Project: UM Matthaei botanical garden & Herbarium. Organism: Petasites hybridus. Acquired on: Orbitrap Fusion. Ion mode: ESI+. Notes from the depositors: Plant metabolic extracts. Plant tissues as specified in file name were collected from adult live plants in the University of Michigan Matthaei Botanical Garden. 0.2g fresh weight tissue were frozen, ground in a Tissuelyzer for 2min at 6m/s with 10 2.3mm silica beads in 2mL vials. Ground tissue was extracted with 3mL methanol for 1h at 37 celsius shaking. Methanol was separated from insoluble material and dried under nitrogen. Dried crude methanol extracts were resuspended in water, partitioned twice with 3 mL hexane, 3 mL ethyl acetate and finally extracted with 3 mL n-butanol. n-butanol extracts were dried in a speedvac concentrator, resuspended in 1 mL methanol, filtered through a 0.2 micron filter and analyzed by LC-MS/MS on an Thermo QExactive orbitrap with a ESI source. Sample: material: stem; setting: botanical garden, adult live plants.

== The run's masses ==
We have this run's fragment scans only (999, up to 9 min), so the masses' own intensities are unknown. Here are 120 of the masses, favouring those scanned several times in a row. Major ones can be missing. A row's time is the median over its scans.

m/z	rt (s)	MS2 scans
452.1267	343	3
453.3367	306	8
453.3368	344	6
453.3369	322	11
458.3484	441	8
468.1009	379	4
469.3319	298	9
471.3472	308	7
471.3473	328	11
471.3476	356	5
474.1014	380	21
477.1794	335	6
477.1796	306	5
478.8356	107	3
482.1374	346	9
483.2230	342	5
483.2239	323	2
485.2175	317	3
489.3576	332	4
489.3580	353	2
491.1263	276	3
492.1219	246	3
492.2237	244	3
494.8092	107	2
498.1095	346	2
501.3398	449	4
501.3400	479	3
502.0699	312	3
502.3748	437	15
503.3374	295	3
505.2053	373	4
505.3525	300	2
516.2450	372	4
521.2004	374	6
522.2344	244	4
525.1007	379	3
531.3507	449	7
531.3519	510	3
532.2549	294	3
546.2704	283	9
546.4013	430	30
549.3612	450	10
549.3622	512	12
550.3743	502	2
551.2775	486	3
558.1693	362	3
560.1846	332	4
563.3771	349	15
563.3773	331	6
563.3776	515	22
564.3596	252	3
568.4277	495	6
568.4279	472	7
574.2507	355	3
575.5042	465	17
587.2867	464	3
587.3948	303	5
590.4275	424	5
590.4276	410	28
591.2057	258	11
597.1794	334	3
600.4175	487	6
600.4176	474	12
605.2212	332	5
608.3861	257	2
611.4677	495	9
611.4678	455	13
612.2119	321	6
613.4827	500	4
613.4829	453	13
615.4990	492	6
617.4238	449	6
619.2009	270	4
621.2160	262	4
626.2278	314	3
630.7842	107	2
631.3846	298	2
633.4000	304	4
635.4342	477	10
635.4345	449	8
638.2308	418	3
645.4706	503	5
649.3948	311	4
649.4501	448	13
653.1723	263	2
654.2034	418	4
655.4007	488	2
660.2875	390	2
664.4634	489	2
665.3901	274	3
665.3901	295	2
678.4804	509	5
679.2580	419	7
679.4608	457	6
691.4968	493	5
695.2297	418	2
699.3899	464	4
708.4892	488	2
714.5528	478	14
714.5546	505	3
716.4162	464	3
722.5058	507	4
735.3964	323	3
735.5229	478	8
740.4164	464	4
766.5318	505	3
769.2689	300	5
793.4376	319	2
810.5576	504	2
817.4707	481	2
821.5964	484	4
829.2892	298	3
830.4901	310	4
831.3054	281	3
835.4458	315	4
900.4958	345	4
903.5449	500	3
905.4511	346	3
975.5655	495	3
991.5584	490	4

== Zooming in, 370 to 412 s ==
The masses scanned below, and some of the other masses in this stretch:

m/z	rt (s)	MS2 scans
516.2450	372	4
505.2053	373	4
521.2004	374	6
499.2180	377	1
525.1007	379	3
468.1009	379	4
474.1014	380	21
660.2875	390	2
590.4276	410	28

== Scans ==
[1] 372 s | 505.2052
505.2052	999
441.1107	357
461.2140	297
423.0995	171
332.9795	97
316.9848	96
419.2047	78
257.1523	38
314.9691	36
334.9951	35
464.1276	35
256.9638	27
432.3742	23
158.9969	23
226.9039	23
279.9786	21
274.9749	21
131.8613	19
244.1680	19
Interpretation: Tentative composition C24H34NaO10+.

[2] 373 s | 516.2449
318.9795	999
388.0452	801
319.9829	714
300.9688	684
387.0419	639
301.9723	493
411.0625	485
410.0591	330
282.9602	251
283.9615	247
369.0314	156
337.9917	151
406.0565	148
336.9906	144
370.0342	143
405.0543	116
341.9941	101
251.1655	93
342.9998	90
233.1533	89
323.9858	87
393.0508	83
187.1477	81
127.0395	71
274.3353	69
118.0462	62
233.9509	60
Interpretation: Tentative composition C24H38NO11+. A better scan would help confirm this. Some main peaks are unassigned, so the spectrum may be mixed.

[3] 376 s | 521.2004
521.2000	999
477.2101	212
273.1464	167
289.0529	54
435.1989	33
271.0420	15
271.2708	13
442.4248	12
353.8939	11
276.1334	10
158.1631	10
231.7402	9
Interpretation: Likely formula C24H34O11 ([M+Na]+, ion C24H34NaO11+). Confidence 0.98.
Peak formulas, by exact mass: 521.2000: C24H34NaO11+ (precursor) | 477.2101: C23H34NaO9+ (CO2 lost) | 435.1989: C21H32NaO8+ (C3H2O3 lost) | 289.0529: C9H14NaO9+ | 273.1464: C15H22NaO3+ | 271.0420: C9H12NaO8+

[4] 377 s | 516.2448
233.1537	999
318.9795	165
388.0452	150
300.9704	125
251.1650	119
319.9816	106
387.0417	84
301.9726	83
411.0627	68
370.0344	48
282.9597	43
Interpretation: Appears at about the same time as scan 3, and the two masses fit one molecule, C24H34O11, as [M+Na]+ there and [M+NH4]+ here. That would make the ion C24H38NO11+.
Peak formulas, by exact mass: 251.1650: C15H23O3+ | 233.1537: C15H21O2+

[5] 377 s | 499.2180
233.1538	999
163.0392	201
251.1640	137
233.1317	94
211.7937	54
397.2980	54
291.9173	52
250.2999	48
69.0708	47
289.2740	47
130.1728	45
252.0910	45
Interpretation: Comes out with scan 3, and together they fit one molecule, C24H34O11, as [M+Na]+ there and [M+H]+ here. The ion is then C24H35O11+.
Peak formulas, by exact mass: 251.1640: C15H23O3+ | 233.1538: C15H21O2+ | 233.1317: C18H17+ | 163.0392: C9H7O3+ | 69.0708: C5H9+

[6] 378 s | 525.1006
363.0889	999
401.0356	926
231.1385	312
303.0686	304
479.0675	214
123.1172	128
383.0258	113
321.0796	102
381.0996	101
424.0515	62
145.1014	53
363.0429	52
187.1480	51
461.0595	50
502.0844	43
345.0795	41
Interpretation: By mass alone: 145.1014 C11H13+, 123.1172 C9H15+.

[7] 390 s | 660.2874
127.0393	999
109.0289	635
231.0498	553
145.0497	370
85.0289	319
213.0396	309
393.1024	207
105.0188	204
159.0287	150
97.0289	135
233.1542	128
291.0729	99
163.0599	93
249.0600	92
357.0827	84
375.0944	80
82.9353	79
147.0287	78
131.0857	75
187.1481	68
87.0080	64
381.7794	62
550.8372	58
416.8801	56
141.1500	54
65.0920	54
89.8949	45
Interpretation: Likely formula C30H42O15 ([M+NH4]+, ion C30H46NO15+). Confidence 0.97.
Peak formulas, by exact mass: 393.1024: C15H21O12+ | 375.0944: C15H19O11+ | 357.0827: C15H17O10+ | 291.0729: C11H15O9+ | 249.0600: C9H13O8+ | 233.1542: C15H21O2+ | 231.0498: C9H11O7+ | 213.0396: C9H9O6+ | 187.1481: C14H19+ | 163.0599: C6H11O5+ | 159.0287: C6H7O5+ | 147.0287: C5H7O5+ | 145.0497: C6H9O4+ | 131.0857: C10H11+ | 127.0393: C6H7O3+ | 109.0289: C6H5O2+ | 105.0188: C3H5O4+ | 97.0289: C5H5O2+ | 87.0080: C3H3O3+ | 85.0289: C4H5O2+

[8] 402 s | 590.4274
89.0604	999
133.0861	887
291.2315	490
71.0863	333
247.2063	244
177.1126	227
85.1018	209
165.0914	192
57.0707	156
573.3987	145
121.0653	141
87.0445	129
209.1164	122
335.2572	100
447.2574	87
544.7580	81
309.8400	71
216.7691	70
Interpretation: [M+NH4]+ of C31H56O9; a weak lead is CCCCCCCCCc1ccc(OCCOCCOCCOCCOCCOCCOCCOCCO)cc1 or something close to it. Confidence 0.53.
Structure candidates for C31H56O9 [M+NH4]+, most likely first: CCCCCCCCCc1ccc(OCCOCCOCCOCCOCCOCCOCCOCCO)cc1: 0.42 | CCCCCCC(C)(C)c1ccc(OCCOCCOCCOCCOCCOCCOCCOCCO)cc1: 0.07 | CCC(C)CCC(CC)c1ccc(OCCOCCOCCOCCOCCOCCOCCOCCO)cc1: 0.03 | not listed: 0.48
Peak formulas, by exact mass: 573.3987: C31H57O9+ (NH3 lost) | 447.2574: C22H39O9+ | 291.2315: C19H31O2+ | 247.2063: C17H27O+ | 209.1164: C12H17O3+ | 165.0914: C10H13O2+ | 121.0653: C8H9O+ | 87.0445: C4H7O2+ | 85.1018: C6H13+ | 71.0863: C5H11+ | 57.0707: C4H9+

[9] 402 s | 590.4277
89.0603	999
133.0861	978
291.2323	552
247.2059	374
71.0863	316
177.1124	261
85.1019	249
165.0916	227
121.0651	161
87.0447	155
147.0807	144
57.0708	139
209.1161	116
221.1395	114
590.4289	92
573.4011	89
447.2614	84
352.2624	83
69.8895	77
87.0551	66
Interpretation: [M+NH4]+ of C31H56O9; a weak lead is CCCCCCCCCc1ccc(OCCOCCOCCOCCOCCOCCOCCOCCO)cc1 or something close to it. Confidence 0.52.
Structure candidates for C31H56O9 [M+NH4]+, most likely first: CCCCCCCCCc1ccc(OCCOCCOCCOCCOCCOCCOCCOCCO)cc1: 0.30 | CCCCCCC(C)(C)c1ccc(OCCOCCOCCOCCOCCOCCOCCOCCO)cc1: 0.20 | not listed: 0.50
Peak formulas, by exact mass: 590.4289: C31H60NO9+ (precursor) | 573.4011: C31H57O9+ (NH3 lost) | 447.2614: C22H39O9+ | 291.2323: C19H31O2+ | 247.2059: C17H27O+ | 165.0916: C10H13O2+ | 147.0807: C10H11O+ | 121.0651: C8H9O+ | 87.0447: C4H7O2+ | 85.1019: C6H13+ | 71.0863: C5H11+ | 57.0708: C4H9+

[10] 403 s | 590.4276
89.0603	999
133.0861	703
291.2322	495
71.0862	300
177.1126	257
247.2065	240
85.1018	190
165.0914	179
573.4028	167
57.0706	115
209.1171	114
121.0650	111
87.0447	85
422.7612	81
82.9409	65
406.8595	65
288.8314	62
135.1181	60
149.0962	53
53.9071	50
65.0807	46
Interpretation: [M+NH4]+ of C31H56O9; a weak lead is CCCCCCCCCc1ccc(OCCOCCOCCOCCOCCOCCOCCOCCO)cc1 or something close to it. Confidence 0.53.
Structure candidates for C31H56O9 [M+NH4]+, most likely first: CCCCCCCCCc1ccc(OCCOCCOCCOCCOCCOCCOCCOCCO)cc1: 0.42 | CCCCCCC(C)(C)c1ccc(OCCOCCOCCOCCOCCOCCOCCOCCO)cc1: 0.07 | CCC(C)CCC(CC)c1ccc(OCCOCCOCCOCCOCCOCCOCCOCCO)cc1: 0.03 | not listed: 0.48
Peak formulas, by exact mass: 573.4028: C31H57O9+ (NH3 lost) | 291.2322: C19H31O2+ | 247.2065: C17H27O+ | 209.1171: C12H17O3+ | 165.0914: C10H13O2+ | 149.0962: C10H13O+ | 121.0650: C8H9O+ | 87.0447: C4H7O2+ | 85.1018: C6H13+ | 71.0862: C5H11+ | 57.0706: C4H9+

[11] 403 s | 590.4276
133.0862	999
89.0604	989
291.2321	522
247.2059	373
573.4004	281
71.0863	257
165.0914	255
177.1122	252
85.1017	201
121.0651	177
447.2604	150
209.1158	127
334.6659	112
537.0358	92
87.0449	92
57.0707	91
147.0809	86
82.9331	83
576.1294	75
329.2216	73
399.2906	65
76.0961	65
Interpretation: [M+NH4]+ of C31H56O9; a weak lead is CCCCCCCCCc1ccc(OCCOCCOCCOCCOCCOCCOCCOCCO)cc1 or something close to it. Confidence 0.53.
Structure candidates for C31H56O9 [M+NH4]+, most likely first: CCCCCCCCCc1ccc(OCCOCCOCCOCCOCCOCCOCCOCCO)cc1: 0.42 | CCCCCCC(C)(C)c1ccc(OCCOCCOCCOCCOCCOCCOCCOCCO)cc1: 0.07 | CCC(C)CCC(CC)c1ccc(OCCOCCOCCOCCOCCOCCOCCOCCO)cc1: 0.03 | not listed: 0.48
Peak formulas, by exact mass: 573.4004: C31H57O9+ (NH3 lost) | 447.2604: C22H39O9+ | 291.2321: C19H31O2+ | 247.2059: C17H27O+ | 165.0914: C10H13O2+ | 147.0809: C10H11O+ | 121.0651: C8H9O+ | 87.0449: C4H7O2+ | 85.1017: C6H13+ | 71.0863: C5H11+ | 57.0707: C4H9+

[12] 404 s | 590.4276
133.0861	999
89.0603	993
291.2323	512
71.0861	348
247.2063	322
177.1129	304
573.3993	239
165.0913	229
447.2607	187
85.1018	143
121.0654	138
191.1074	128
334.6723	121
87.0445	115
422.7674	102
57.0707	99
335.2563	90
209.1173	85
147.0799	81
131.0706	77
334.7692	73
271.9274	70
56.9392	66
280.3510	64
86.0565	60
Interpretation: [M+NH4]+ of C31H56O9; a weak lead is CCCCCCCCCc1ccc(OCCOCCOCCOCCOCCOCCOCCOCCO)cc1 or something close to it. Confidence 0.53. Likely class: Phenol ethers.
Structure candidates for C31H56O9 [M+NH4]+, most likely first: CCCCCCCCCc1ccc(OCCOCCOCCOCCOCCOCCOCCOCCO)cc1: 0.42 | CCCCCCC(C)(C)c1ccc(OCCOCCOCCOCCOCCOCCOCCOCCO)cc1: 0.07 | CCC(C)CCC(CC)c1ccc(OCCOCCOCCOCCOCCOCCOCCOCCO)cc1: 0.03 | not listed: 0.48
Peak formulas, by exact mass: 573.3993: C31H57O9+ (NH3 lost) | 447.2607: C22H39O9+ | 291.2323: C19H31O2+ | 247.2063: C17H27O+ | 209.1173: C12H17O3+ | 191.1074: C12H15O2+ | 165.0913: C10H13O2+ | 147.0799: C10H11O+ | 131.0706: C6H11O3+ | 121.0654: C8H9O+ | 87.0445: C4H7O2+ | 85.1018: C6H13+ | 71.0861: C5H11+ | 57.0707: C4H9+

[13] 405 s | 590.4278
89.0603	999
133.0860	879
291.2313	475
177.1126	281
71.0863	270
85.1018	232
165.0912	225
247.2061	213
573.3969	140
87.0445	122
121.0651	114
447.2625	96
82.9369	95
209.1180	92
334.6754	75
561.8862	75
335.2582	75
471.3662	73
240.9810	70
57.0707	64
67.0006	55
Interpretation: [M+NH4]+ of C31H56O9; a weak lead is CCCCCCCCCc1ccc(OCCOCCOCCOCCOCCOCCOCCOCCO)cc1 or something close to it. Confidence 0.53.
Structure candidates for C31H56O9 [M+NH4]+, most likely first: CCCCCCCCCc1ccc(OCCOCCOCCOCCOCCOCCOCCOCCO)cc1: 0.42 | CCCCCCC(C)(C)c1ccc(OCCOCCOCCOCCOCCOCCOCCOCCO)cc1: 0.07 | CCC(C)CCC(CC)c1ccc(OCCOCCOCCOCCOCCOCCOCCOCCO)cc1: 0.03 | not listed: 0.48
Peak formulas, by exact mass: 471.3662: C27H51O6+ | 291.2313: C19H31O2+ | 247.2061: C17H27O+ | 209.1180: C12H17O3+ | 165.0912: C10H13O2+ | 121.0651: C8H9O+ | 87.0445: C4H7O2+ | 85.1018: C6H13+ | 71.0863: C5H11+ | 57.0707: C4H9+

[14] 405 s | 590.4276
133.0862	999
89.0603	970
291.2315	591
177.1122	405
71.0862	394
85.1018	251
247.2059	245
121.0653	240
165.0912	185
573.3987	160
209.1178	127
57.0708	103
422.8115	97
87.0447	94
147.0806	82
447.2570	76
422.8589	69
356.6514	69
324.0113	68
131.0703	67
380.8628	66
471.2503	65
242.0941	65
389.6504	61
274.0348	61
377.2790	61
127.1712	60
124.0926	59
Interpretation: [M+NH4]+ of C31H56O9; a weak lead is CCCCCCCCCc1ccc(OCCOCCOCCOCCOCCOCCOCCOCCO)cc1 or something close to it. Confidence 0.53. Likely class: Phenol ethers.
Structure candidates for C31H56O9 [M+NH4]+, most likely first: CCCCCCCCCc1ccc(OCCOCCOCCOCCOCCOCCOCCOCCO)cc1: 0.42 | CCCCCCC(C)(C)c1ccc(OCCOCCOCCOCCOCCOCCOCCOCCO)cc1: 0.07 | CCC(C)CCC(CC)c1ccc(OCCOCCOCCOCCOCCOCCOCCOCCO)cc1: 0.03 | not listed: 0.48
Peak formulas, by exact mass: 573.3987: C31H57O9+ (NH3 lost) | 447.2570: C22H39O9+ | 291.2315: C19H31O2+ | 247.2059: C17H27O+ | 209.1178: C12H17O3+ | 165.0912: C10H13O2+ | 147.0806: C10H11O+ | 131.0703: C6H11O3+ | 121.0653: C8H9O+ | 87.0447: C4H7O2+ | 85.1018: C6H13+ | 71.0862: C5H11+ | 57.0708: C4H9+

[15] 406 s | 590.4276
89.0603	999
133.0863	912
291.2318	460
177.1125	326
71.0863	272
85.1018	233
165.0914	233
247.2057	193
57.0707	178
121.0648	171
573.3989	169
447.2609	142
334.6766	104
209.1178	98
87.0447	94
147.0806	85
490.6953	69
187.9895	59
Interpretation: [M+NH4]+ of C31H56O9; a weak lead is CCCCCCCCCc1ccc(OCCOCCOCCOCCOCCOCCOCCOCCO)cc1 or something close to it. Confidence 0.53. Likely class: Phenol ethers.
Structure candidates for C31H56O9 [M+NH4]+, most likely first: CCCCCCCCCc1ccc(OCCOCCOCCOCCOCCOCCOCCOCCO)cc1: 0.42 | CCCCCCC(C)(C)c1ccc(OCCOCCOCCOCCOCCOCCOCCOCCO)cc1: 0.07 | CCC(C)CCC(CC)c1ccc(OCCOCCOCCOCCOCCOCCOCCOCCO)cc1: 0.03 | not listed: 0.48
Peak formulas, by exact mass: 573.3989: C31H57O9+ (NH3 lost) | 447.2609: C22H39O9+ | 291.2318: C19H31O2+ | 247.2057: C17H27O+ | 209.1178: C12H17O3+ | 165.0914: C10H13O2+ | 147.0806: C10H11O+ | 121.0648: C8H9O+ | 87.0447: C4H7O2+ | 85.1018: C6H13+ | 71.0863: C5H11+ | 57.0707: C4H9+

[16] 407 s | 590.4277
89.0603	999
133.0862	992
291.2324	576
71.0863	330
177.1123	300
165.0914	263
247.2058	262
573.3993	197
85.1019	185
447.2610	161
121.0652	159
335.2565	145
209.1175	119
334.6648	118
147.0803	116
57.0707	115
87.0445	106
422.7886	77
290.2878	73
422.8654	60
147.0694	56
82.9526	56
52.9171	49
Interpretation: [M+NH4]+ of C31H56O9; a weak lead is CCCCCCCCCc1ccc(OCCOCCOCCOCCOCCOCCOCCOCCO)cc1 or something close to it. Confidence 0.53.
Structure candidates for C31H56O9 [M+NH4]+, most likely first: CCCCCCCCCc1ccc(OCCOCCOCCOCCOCCOCCOCCOCCO)cc1: 0.42 | CCCCCCC(C)(C)c1ccc(OCCOCCOCCOCCOCCOCCOCCOCCO)cc1: 0.07 | CCC(C)CCC(CC)c1ccc(OCCOCCOCCOCCOCCOCCOCCOCCO)cc1: 0.03 | not listed: 0.48
Peak formulas, by exact mass: 573.3993: C31H57O9+ (NH3 lost) | 447.2610: C22H39O9+ | 291.2324: C19H31O2+ | 247.2058: C17H27O+ | 209.1175: C12H17O3+ | 165.0914: C10H13O2+ | 147.0803: C10H11O+ | 121.0652: C8H9O+ | 87.0445: C4H7O2+ | 85.1019: C6H13+ | 71.0863: C5H11+ | 57.0707: C4H9+

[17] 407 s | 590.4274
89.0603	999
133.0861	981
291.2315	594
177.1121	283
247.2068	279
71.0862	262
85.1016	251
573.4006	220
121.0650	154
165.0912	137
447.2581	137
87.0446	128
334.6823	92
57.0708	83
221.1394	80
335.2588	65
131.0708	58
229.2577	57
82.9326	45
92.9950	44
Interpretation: [M+NH4]+ of C31H56O9; a weak lead is CCCCCCCCCc1ccc(OCCOCCOCCOCCOCCOCCOCCOCCO)cc1 or something close to it. Confidence 0.53. Likely class: Phenol ethers.
Structure candidates for C31H56O9 [M+NH4]+, most likely first: CCCCCCCCCc1ccc(OCCOCCOCCOCCOCCOCCOCCOCCO)cc1: 0.42 | CCCCCCC(C)(C)c1ccc(OCCOCCOCCOCCOCCOCCOCCOCCO)cc1: 0.07 | CCC(C)CCC(CC)c1ccc(OCCOCCOCCOCCOCCOCCOCCOCCO)cc1: 0.03 | not listed: 0.48
Peak formulas, by exact mass: 573.4006: C31H57O9+ (NH3 lost) | 447.2581: C22H39O9+ | 291.2315: C19H31O2+ | 247.2068: C17H27O+ | 165.0912: C10H13O2+ | 131.0708: C6H11O3+ | 121.0650: C8H9O+ | 87.0446: C4H7O2+ | 85.1016: C6H13+ | 71.0862: C5H11+ | 57.0708: C4H9+

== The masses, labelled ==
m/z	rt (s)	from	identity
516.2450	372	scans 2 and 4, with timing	probably [M+NH4]+ of the molecule that gives 521.2004 (C24H34O11)
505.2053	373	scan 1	tentatively C24H34NaO10+
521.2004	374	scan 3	probably C24H34O11 [M+Na]+
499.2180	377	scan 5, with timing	probably [M+H]+ of the molecule that gives 521.2004 (C24H34O11)
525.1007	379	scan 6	no label
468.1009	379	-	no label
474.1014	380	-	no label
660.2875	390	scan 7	probably C30H42O15 [M+NH4]+
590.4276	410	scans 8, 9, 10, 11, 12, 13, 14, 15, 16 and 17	tentatively CCCCCCCCCc1ccc(OCCOCCOCCOCCOCCOCCOCCOCCO)cc1 or an isomer, C31H56O9 [M+NH4]+, usually a lab contaminant

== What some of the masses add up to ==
- At 374 s, 3 masses probably come from one molecule, C24H34O11: 521.2004 [M+Na]+, 499.2180 [M+H]+ and 516.2450 [M+NH4]+.